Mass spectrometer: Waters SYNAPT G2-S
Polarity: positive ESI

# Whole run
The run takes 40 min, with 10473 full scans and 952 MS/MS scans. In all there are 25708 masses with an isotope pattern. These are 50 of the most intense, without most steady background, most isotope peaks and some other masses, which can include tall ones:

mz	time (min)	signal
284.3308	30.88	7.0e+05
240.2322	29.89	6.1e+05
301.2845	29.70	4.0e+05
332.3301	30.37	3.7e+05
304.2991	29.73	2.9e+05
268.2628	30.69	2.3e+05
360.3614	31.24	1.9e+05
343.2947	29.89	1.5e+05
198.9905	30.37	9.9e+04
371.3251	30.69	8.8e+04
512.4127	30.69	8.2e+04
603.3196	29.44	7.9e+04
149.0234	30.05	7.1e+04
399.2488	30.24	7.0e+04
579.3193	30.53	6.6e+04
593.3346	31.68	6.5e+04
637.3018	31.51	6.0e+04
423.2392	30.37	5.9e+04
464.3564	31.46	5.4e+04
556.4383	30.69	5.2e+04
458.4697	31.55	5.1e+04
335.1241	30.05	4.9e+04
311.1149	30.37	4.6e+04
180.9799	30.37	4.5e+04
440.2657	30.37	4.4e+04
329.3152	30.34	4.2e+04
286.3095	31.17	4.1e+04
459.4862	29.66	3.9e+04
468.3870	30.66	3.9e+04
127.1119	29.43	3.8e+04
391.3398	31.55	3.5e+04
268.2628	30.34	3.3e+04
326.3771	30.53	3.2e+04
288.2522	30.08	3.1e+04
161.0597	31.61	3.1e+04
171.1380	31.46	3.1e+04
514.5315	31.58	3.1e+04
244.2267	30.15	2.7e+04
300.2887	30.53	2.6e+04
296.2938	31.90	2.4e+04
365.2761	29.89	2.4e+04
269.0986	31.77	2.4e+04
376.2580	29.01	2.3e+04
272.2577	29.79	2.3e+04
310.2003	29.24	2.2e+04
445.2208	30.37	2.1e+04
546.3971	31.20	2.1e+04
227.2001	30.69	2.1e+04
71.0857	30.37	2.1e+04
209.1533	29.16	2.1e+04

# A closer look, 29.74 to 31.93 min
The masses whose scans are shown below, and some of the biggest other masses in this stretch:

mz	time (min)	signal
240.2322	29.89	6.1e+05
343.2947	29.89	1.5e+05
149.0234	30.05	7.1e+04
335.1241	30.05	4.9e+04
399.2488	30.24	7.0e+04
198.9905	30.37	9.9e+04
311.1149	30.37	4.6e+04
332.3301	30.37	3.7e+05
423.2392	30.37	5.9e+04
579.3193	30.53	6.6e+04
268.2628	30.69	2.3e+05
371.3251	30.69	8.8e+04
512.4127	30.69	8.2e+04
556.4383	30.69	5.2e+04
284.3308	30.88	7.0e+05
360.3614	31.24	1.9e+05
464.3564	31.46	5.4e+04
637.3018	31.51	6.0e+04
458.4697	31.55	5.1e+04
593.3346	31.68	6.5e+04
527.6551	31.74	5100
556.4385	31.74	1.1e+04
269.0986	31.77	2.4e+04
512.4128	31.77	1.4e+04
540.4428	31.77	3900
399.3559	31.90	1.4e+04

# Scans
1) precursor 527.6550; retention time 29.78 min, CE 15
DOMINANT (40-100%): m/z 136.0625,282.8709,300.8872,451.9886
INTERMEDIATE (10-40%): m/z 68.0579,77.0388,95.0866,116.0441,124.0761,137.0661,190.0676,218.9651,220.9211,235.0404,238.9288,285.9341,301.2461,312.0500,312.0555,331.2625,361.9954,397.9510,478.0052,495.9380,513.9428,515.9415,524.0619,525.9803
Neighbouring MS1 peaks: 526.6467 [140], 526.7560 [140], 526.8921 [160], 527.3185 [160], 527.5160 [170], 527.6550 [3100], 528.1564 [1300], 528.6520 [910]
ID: Low-mass fragments fit 95.0866 C7H11+. The spectrum may be mixed.

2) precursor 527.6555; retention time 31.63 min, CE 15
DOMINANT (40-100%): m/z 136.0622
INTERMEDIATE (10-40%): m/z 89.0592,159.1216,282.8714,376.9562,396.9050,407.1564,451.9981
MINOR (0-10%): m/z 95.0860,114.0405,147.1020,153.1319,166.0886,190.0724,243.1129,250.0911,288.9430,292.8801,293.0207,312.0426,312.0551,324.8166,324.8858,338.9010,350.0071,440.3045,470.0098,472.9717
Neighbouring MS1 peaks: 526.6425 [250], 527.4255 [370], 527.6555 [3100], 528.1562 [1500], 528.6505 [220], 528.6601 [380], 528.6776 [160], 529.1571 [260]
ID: Reads as multiply charged ion. Another ion of the same compound would help confirm this. The spectrum may be mixed.

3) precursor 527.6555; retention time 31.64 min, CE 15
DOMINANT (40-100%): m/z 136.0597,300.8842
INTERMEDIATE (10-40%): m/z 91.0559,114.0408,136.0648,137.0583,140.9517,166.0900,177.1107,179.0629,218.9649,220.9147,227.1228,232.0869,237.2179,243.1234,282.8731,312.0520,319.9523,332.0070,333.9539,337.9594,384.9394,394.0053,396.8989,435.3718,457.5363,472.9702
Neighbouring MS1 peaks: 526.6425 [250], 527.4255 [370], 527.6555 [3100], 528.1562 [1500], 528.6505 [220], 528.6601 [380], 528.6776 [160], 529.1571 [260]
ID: Reads as multiply charged ion. Another ion of the same compound would help confirm this. The spectrum may be mixed.

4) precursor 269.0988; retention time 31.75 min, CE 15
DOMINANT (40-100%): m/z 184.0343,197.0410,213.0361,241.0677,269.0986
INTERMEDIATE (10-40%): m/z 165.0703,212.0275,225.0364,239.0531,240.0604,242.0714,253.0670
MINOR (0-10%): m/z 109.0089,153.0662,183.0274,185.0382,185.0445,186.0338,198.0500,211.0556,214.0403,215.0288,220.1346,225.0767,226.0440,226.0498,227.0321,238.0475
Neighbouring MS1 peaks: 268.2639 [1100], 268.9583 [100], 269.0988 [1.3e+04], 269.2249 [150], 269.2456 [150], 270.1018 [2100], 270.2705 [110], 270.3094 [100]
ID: Ion formula probably C17H17OS+. The call may need more than this one scan.
Annotated peaks: 109.0089 C6H5S+; 165.0703 C13H9+; 183.0274 C12H7S+ loss of C5H10O; 197.0410 C13H9S+ loss of C4H8O; 211.0556 C14H11S+ loss of C3H6O; 213.0361 C13H9OS+ loss of C4H8; 225.0364 C14H9OS+ loss of C3H8; 239.0531 C15H11OS+ loss of C2H6; 241.0677 C15H13OS+ loss of C2H4; 253.0670 C16H13OS+ loss of CH4; 269.0986 C17H17OS+ (precursor)
Possible structures for C17H16OS [M+H]+ (probability): 2,4-Diethyl-thioxanthen-9-one, CCc1cc(CC)c2sc3ccccc3c(=O)c2c1 48%; other 52%

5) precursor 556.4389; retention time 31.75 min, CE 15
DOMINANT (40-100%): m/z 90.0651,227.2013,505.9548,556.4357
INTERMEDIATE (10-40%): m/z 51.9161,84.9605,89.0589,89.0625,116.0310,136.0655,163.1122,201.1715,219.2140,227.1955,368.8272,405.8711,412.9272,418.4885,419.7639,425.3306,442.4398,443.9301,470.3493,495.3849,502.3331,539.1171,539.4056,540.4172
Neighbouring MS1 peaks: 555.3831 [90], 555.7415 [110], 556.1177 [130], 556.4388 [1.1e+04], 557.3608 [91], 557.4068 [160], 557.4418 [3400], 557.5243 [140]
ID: Ion formula probably C28H62NO9+. A better scan would help confirm this. Some main peaks are unassigned, so the spectrum may be mixed.

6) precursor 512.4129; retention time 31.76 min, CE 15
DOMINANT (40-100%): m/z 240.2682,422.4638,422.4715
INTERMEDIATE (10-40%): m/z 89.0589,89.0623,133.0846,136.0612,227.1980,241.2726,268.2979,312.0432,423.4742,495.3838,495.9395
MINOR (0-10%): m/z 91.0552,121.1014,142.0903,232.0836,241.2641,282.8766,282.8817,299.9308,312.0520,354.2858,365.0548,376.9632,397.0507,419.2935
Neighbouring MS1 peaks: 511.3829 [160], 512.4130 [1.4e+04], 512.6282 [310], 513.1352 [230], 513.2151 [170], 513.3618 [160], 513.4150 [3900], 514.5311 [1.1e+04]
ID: Precursor loses NH3 to 495.3838. Low-mass fragments fit 121.1014 C9H13+, 89.0589 C4H9O2+. Often a marker: 89.0589 (polyethylene glycol unit); isomers are possible.

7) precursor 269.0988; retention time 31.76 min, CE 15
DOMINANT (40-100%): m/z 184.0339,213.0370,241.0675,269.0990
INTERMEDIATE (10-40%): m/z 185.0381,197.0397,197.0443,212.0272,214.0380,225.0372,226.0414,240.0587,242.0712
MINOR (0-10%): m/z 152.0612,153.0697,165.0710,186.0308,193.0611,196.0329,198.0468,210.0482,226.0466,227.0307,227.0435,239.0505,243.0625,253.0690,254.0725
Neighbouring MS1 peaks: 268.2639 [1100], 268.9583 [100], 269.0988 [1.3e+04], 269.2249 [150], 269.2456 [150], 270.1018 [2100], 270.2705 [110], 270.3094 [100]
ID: Ion formula probably C17H17OS+. The call may need more than this one scan.
Annotated peaks: 153.0697 C12H9+; 197.0397 C13H9S+ loss of C4H8O; 213.0370 C13H9OS+ loss of C4H8; 225.0372 C14H9OS+ loss of C3H8; 239.0505 C15H11OS+ loss of C2H6; 241.0675 C15H13OS+ loss of C2H4; 253.0690 C16H13OS+ loss of CH4; 269.0990 C17H17OS+ (precursor)
Possible structures for C17H16OS [M+H]+ (probability): 2,4-Diethyl-thioxanthen-9-one, CCc1cc(CC)c2sc3ccccc3c(=O)c2c1 48%; other 52%

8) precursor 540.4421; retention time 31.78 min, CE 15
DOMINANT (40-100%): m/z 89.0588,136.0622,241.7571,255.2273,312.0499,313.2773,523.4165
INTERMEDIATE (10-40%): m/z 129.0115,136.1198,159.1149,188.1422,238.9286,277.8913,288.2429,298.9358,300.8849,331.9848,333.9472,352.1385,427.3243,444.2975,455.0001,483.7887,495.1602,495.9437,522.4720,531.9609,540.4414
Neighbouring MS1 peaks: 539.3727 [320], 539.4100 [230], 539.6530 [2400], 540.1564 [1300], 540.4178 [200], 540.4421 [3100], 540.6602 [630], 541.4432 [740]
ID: Precursor loses NH3 to 523.4165. Low-mass fragments fit 89.0588 C4H9O2+. Often a marker: 89.0588 (polyethylene glycol unit); isomers are possible. The spectrum may be mixed.

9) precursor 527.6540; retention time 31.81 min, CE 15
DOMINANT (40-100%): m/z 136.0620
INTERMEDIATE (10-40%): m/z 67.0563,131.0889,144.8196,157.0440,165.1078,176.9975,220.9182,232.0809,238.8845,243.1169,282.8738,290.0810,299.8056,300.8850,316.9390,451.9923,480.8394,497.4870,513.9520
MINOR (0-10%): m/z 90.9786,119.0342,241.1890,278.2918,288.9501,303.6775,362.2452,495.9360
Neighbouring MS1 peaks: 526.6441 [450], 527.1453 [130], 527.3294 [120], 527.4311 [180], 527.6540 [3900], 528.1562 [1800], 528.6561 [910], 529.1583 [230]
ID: Reads as multiply charged ion. Another ion of the same compound would help confirm this.

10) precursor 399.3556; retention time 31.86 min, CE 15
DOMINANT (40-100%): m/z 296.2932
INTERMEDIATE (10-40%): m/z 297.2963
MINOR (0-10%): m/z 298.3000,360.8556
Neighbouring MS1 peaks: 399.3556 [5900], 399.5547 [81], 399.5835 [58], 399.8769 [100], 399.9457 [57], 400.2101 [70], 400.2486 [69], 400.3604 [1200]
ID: Formula candidates: C23H47N2O3+ 0.18.

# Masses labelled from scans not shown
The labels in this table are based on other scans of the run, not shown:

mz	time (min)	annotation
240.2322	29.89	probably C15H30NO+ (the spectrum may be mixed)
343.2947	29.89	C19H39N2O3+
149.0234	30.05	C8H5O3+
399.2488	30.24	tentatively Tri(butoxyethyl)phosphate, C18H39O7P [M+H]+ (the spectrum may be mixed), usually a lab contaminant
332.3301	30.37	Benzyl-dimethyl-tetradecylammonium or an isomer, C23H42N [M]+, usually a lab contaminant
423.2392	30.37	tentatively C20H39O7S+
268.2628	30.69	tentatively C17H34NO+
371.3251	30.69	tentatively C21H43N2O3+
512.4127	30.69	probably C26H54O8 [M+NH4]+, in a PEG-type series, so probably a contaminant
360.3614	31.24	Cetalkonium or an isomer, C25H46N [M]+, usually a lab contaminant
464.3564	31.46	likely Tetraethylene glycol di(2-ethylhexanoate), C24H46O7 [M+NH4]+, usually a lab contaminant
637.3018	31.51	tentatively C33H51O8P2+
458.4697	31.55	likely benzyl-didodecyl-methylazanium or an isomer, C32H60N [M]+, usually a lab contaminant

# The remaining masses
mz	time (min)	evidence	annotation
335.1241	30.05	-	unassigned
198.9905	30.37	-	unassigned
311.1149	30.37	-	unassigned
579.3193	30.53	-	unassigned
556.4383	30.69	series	probably a PEG-type polymer or detergent, one of a series 44.026 Da apart in neutral mass
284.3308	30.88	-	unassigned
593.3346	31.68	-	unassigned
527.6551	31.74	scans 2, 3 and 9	probably a multiply charged ion
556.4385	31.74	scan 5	tentatively C28H62NO9+ (the spectrum may be mixed), in a PEG-type series, so probably a contaminant
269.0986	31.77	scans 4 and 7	tentatively C17H17OS+
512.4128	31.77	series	probably a PEG-type polymer or detergent, one of a series 44.026 Da apart in neutral mass
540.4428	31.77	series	probably a PEG-type polymer or detergent, one of a series 44.026 Da apart in neutral mass
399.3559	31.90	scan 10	unassigned